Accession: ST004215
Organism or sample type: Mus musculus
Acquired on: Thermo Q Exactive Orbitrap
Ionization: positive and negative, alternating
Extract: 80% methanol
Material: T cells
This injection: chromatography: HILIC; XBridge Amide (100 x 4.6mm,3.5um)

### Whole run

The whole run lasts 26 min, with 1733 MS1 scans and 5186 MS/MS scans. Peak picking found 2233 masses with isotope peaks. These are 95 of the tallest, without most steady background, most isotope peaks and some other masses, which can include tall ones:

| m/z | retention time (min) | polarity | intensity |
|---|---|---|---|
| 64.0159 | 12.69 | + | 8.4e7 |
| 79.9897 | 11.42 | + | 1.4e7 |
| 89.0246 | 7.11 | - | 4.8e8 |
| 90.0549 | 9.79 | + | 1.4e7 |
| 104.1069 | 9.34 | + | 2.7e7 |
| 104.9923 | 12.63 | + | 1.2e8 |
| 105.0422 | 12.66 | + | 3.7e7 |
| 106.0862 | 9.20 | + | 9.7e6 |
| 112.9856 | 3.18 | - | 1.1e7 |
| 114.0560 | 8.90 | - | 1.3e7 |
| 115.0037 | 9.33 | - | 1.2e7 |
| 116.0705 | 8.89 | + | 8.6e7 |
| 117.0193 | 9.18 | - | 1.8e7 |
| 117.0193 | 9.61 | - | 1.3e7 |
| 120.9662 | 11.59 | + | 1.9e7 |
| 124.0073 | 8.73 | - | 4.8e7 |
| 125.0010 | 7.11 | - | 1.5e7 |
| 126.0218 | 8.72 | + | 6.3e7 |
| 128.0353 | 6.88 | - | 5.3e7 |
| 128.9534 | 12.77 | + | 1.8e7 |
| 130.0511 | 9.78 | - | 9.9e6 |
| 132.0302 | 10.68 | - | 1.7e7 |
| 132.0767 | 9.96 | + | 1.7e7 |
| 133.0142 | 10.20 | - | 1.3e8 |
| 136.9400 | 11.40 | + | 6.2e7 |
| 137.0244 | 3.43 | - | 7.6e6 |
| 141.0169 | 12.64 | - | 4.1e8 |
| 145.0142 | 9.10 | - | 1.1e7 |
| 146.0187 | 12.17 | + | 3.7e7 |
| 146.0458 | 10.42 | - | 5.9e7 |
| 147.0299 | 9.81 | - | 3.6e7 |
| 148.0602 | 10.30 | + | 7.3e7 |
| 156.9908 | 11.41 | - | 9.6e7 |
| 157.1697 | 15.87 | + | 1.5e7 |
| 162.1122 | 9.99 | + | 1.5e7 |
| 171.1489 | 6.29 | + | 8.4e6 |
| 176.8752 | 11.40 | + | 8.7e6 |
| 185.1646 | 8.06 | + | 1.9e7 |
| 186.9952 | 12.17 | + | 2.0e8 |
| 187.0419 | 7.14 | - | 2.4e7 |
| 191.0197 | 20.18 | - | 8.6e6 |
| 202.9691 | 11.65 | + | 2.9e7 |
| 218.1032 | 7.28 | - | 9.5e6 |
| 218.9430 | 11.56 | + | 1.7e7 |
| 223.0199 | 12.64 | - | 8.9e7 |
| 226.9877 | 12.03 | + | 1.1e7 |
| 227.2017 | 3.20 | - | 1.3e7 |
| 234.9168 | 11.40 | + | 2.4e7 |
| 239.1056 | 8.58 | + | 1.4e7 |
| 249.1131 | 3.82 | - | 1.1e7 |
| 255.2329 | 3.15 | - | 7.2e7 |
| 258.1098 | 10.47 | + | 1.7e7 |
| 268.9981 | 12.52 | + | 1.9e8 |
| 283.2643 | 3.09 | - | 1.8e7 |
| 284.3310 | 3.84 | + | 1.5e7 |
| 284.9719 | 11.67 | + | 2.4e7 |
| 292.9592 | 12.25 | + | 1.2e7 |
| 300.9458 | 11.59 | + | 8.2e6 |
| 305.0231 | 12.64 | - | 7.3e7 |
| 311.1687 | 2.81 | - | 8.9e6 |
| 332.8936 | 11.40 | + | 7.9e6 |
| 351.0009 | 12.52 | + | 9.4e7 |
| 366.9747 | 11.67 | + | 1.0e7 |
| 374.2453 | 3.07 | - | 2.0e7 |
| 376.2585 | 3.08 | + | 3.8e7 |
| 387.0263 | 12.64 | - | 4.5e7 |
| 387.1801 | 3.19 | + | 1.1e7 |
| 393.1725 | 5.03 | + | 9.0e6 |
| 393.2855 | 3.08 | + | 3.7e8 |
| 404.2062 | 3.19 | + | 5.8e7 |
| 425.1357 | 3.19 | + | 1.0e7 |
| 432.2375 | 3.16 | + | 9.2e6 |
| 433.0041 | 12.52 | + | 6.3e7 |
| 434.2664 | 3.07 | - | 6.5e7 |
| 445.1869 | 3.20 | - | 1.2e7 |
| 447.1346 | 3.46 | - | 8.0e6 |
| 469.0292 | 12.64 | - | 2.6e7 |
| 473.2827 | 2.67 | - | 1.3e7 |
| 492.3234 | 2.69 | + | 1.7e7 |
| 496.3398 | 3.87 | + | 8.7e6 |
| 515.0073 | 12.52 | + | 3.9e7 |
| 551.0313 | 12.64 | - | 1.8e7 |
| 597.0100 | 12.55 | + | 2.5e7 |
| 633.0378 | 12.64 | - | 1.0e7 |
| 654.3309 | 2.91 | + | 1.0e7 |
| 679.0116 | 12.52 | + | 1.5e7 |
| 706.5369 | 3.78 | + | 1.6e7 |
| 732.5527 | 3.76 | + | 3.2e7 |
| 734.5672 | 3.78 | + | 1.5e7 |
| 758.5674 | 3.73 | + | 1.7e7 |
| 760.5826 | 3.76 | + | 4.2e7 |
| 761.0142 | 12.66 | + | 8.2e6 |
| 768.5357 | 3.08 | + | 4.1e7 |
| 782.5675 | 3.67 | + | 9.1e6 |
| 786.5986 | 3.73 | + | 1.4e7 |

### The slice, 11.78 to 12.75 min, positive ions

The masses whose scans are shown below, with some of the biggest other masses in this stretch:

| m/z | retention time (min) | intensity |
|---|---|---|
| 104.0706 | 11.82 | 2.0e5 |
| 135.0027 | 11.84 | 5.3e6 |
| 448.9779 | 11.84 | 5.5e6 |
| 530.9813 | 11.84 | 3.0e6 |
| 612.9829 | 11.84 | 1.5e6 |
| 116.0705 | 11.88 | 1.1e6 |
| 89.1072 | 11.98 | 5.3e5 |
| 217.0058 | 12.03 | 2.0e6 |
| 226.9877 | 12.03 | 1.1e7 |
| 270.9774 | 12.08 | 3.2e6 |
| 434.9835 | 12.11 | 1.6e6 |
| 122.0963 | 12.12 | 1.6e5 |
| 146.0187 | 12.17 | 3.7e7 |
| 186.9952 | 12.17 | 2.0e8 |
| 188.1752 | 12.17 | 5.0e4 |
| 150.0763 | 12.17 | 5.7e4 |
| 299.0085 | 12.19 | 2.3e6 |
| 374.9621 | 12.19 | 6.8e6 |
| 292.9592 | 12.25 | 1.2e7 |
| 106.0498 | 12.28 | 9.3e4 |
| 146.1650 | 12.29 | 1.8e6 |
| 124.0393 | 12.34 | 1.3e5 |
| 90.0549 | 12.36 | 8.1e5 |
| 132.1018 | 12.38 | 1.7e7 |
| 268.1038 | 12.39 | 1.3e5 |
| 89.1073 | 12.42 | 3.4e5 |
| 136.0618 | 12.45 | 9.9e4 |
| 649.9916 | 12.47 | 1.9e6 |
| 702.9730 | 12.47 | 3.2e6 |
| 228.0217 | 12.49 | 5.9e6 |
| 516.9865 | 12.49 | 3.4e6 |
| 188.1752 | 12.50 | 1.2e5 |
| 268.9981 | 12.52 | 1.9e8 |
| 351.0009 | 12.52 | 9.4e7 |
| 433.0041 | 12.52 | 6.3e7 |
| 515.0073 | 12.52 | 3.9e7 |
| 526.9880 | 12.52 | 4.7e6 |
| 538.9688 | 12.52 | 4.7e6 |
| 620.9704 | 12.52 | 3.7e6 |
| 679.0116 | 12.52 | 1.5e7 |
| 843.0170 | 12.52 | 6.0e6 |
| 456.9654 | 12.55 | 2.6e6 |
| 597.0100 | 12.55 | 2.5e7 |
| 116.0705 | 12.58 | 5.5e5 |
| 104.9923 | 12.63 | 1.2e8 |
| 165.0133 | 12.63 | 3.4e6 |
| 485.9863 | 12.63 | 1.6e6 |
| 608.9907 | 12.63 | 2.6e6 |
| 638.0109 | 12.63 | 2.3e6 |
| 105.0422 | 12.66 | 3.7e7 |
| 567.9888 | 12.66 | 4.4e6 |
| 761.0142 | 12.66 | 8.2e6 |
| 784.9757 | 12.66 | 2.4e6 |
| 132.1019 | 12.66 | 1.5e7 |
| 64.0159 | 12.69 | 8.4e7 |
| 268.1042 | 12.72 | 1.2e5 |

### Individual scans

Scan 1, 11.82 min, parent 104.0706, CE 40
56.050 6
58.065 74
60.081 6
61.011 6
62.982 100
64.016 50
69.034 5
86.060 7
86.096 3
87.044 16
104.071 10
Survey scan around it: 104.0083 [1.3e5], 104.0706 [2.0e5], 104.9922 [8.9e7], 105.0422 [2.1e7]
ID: Losses from the precursor: NH3 to 87.044, CH2O2 to 58.065. Ion C4H10NO2+, likely [M+H]+ of C4H9NO2; structure open. Some main peaks are unassigned, so the spectrum may be mixed.

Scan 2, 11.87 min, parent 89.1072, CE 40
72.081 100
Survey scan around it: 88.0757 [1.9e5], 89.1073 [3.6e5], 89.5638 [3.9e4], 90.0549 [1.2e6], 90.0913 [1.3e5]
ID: Losses from the precursor: NH3 to 72.081. [M+H]+ of C4H12N2; best candidate, uncertain: Putrescine, NCCCCN. (p = 0.54).
Ranked candidates for C4H12N2 [M+H]+:
54% Putrescine, NCCCCN
46% other

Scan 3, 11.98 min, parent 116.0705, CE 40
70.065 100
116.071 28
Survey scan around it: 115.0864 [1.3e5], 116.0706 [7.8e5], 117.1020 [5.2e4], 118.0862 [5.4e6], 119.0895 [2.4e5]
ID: Losses from the precursor: CH2O2 to 70.065. Likely Proline, O=C(O)C1CCCN1 or a close isomer (C5H9NO2, [M+H]+). (p = 0.85).
Ranked candidates for C5H9NO2 [M+H]+:
46% Proline, O=C(O)C1CCCN1
54% other

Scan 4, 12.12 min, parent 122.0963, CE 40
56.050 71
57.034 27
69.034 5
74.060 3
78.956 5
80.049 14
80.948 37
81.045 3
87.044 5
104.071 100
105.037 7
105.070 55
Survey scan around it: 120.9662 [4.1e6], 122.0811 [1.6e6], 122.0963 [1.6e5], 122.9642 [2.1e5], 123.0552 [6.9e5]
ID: Losses from the precursor: NH3 to 105.070. Fragment formulas: 105.070 C8H9+, 80.049 C5H6N+, 56.050 C3H6N+. Composition C8H12N+; not identified further. The spectrum may be mixed.

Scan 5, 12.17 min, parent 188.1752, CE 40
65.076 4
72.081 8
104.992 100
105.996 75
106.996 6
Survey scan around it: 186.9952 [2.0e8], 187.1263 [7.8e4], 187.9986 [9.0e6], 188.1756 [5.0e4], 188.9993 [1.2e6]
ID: Ion formula probably C9H22N3O+. Some main peaks are unassigned, so the spectrum may be mixed. The spectrum may be mixed.

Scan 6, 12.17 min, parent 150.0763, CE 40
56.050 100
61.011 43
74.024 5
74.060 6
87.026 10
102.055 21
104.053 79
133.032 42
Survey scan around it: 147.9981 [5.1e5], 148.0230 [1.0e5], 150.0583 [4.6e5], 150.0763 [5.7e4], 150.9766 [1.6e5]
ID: Ion formula probably C5H12NO4+. This spectrum alone may not be enough to confirm it. Some main peaks are unassigned, so the spectrum may be mixed. The spectrum may be mixed.

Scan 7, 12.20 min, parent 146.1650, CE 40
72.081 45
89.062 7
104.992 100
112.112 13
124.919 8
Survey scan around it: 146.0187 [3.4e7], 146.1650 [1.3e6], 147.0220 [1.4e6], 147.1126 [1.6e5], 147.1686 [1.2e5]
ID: Ion C7H20N3+, likely [M+H]+ of C7H19N3; structure open. Some main peaks are unassigned, so the spectrum may be mixed. The spectrum may be mixed.

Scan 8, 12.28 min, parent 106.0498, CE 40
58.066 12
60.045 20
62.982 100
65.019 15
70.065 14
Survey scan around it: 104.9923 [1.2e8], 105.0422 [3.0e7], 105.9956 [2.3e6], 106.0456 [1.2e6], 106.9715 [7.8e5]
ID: Composition C3H8NO3+; not identified further. Some main peaks are unassigned, so the spectrum may be mixed. The spectrum may be mixed.

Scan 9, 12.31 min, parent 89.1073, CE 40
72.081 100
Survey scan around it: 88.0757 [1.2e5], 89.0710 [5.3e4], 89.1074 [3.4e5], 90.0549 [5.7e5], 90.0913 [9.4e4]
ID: Losses from the precursor: NH3 to 72.081. [M+H]+ of C4H12N2; best candidate, uncertain: Putrescine, NCCCCN. (p = 0.54). Class: Organonitrogen compounds.
Ranked candidates for C4H12N2 [M+H]+:
54% Putrescine, NCCCCN
46% other

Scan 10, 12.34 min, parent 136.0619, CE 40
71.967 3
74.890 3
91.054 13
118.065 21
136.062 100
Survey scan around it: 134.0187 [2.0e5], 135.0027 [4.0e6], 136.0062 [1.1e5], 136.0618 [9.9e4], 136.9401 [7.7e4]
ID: Ion formula probably C5H6N5+. A better scan would help confirm this. The spectrum may be mixed.

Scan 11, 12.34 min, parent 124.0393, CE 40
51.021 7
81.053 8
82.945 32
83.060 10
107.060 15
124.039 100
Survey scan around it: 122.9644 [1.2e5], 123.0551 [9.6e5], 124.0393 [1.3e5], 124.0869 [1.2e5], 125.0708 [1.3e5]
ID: Ion formula probably C6H6NO2+. The spectrum may be mixed.

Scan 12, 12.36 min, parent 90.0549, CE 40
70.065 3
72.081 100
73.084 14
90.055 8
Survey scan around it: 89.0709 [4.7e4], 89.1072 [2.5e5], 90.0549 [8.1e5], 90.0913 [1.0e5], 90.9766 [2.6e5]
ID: Composition C3H8NO2+; not identified further. Some main peaks are unassigned, so the spectrum may be mixed.

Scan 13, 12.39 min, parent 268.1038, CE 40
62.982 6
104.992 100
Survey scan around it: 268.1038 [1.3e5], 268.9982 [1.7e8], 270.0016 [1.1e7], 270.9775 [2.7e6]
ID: Likely Adenosine, Nc1ncnc2c1ncn2C1OC(CO)C(O)C1O or a close isomer (C10H13N5O4, [M+H]+). (p = 0.80).
Ranked candidates for C10H13N5O4 [M+H]+:
36% Adenosine, Nc1ncnc2c1ncn2C1OC(CO)C(O)C1O
64% other

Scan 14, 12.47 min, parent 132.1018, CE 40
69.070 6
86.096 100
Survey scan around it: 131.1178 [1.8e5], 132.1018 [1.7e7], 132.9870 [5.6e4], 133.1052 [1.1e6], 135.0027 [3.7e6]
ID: Losses from the precursor: CH2O2 to 86.096. [M+H]+ of C6H13NO2; a weak lead is Isoleucine, CCC(C)C(N)C(=O)O or something close to it. (p = 0.53). Class: Carboxylic acids and derivatives.
Ranked candidates for C6H13NO2 [M+H]+:
26% Isoleucine, CCC(C)C(N)C(=O)O
9% Leucine, CC(C)CC(N)C(=O)O
3% Norleucine, CCCCC(N)C(=O)O
62% other

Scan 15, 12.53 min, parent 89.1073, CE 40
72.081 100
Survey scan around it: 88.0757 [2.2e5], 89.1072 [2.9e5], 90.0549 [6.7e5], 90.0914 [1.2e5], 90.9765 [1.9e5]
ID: Losses from the precursor: NH3 to 72.081. Likely Putrescine, NCCCCN (C4H12N2, [M+H]+). A better scan would help confirm this. (p = 0.83).
Ranked candidates for C4H12N2 [M+H]+:
83% Putrescine, NCCCCN
17% other

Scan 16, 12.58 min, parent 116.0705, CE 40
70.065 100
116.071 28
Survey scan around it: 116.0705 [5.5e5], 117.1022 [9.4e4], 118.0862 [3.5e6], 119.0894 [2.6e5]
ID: Losses from the precursor: CH2O2 to 70.065. Likely Proline, O=C(O)C1CCCN1 (C5H9NO2, [M+H]+). (p = 0.86). Class: Carboxylic acids and derivatives. A better scan would help confirm this.
Ranked candidates for C5H9NO2 [M+H]+:
86% Proline, O=C(O)C1CCCN1
14% other

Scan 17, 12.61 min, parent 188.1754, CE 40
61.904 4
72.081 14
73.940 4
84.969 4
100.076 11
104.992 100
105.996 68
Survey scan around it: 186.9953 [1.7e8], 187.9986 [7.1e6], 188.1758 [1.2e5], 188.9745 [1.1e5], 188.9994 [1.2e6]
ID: Ion formula probably C9H22N3O+. Some main peaks are unassigned, so the spectrum may be mixed. The spectrum may be mixed.

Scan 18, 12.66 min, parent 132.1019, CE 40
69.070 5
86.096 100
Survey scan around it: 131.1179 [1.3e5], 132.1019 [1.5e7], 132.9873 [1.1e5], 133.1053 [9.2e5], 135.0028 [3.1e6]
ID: Losses from the precursor: CH2O2 to 86.096. Fragment formulas: 86.096 C5H12N+, 69.070 C5H9+. [M+H]+ of C6H13NO2; a weak lead is Isoleucine, CCC(C)C(N)C(=O)O or something close to it. (p = 0.53).
Ranked candidates for C6H13NO2 [M+H]+:
26% Isoleucine, CCC(C)C(N)C(=O)O
9% Leucine, CC(C)CC(N)C(=O)O
3% Norleucine, CCCCC(N)C(=O)O
62% other

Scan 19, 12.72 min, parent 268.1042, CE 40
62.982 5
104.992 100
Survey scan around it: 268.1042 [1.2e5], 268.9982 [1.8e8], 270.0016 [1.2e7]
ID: Likely Adenosine, Nc1ncnc2c1ncn2C1OC(CO)C(O)C1O or a close isomer (C10H13N5O4, [M+H]+). (p = 0.80).
Ranked candidates for C10H13N5O4 [M+H]+:
36% Adenosine, Nc1ncnc2c1ncn2C1OC(CO)C(O)C1O
64% other

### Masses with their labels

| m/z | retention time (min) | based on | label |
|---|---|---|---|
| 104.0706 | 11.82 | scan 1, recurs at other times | probably C4H9NO2 [M+H]+ (the spectrum may be mixed) (perhaps background, or a peak's tail) |
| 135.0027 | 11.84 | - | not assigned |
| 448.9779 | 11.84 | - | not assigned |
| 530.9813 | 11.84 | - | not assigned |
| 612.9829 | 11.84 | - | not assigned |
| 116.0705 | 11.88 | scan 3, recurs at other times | likely Proline or an isomer, C5H9NO2 [M+H]+ (perhaps background, or a peak's tail) |
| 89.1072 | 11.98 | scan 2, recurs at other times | tentatively Putrescine, C4H12N2 [M+H]+ (perhaps background, or a peak's tail) |
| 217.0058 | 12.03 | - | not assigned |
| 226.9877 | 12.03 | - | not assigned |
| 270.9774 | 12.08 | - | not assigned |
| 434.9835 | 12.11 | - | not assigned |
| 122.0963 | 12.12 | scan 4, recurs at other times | probably C8H12N+ (the spectrum may be mixed) (perhaps background, or a peak's tail) |
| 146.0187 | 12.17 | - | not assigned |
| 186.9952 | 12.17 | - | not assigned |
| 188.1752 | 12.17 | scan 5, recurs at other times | tentatively C9H22N3O+ (the spectrum may be mixed) (perhaps background, or a peak's tail) |
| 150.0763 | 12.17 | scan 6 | tentatively C5H12NO4+ (the spectrum may be mixed) |
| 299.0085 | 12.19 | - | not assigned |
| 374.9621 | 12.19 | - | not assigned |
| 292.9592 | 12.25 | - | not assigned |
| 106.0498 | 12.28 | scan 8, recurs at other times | probably C3H8NO3+ (the spectrum may be mixed) (perhaps background, or a peak's tail) |
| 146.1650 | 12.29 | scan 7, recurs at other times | probably C7H19N3 [M+H]+ (the spectrum may be mixed) (perhaps background, or a peak's tail) |
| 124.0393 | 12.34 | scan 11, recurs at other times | tentatively C6H6NO2+ (the spectrum may be mixed) (perhaps background, or a peak's tail) |
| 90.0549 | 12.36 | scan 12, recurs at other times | probably C3H8NO2+ (the spectrum may be mixed) (perhaps background, or a peak's tail) |
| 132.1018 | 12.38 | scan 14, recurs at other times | tentatively Isoleucine or an isomer, C6H13NO2 [M+H]+ (perhaps background, or a peak's tail) |
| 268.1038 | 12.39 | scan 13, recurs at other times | likely Adenosine or an isomer, C10H13N5O4 [M+H]+ (perhaps background, or a peak's tail) |
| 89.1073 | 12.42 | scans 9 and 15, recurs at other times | likely Putrescine, C4H12N2 [M+H]+ (perhaps background, or a peak's tail) |
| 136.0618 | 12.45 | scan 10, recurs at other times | tentatively C5H6N5+ (the spectrum may be mixed) (perhaps background, or a peak's tail) |
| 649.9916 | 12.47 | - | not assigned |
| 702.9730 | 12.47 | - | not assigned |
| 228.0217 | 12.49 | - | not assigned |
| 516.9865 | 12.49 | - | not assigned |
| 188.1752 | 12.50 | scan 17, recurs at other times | tentatively C9H22N3O+ (the spectrum may be mixed) (perhaps background, or a peak's tail) |
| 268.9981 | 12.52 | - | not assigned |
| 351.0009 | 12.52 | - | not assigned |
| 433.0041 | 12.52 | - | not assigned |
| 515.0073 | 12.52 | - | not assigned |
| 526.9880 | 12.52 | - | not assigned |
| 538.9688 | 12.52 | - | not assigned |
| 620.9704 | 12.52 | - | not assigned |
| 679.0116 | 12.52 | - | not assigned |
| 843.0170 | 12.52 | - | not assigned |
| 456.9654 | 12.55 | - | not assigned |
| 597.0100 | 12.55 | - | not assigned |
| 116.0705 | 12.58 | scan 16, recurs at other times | likely Proline, C5H9NO2 [M+H]+ (perhaps background, or a peak's tail) |
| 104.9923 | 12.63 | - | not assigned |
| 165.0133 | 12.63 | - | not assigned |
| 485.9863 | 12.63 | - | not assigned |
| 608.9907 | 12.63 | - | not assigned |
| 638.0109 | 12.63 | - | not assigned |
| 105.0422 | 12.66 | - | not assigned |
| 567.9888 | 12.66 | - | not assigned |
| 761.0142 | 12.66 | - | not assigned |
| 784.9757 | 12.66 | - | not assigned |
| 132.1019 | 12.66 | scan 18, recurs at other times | tentatively Isoleucine or an isomer, C6H13NO2 [M+H]+ (perhaps background, or a peak's tail) |
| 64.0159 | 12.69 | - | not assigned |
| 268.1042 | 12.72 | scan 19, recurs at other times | likely Adenosine or an isomer, C10H13N5O4 [M+H]+ (perhaps background, or a peak's tail) |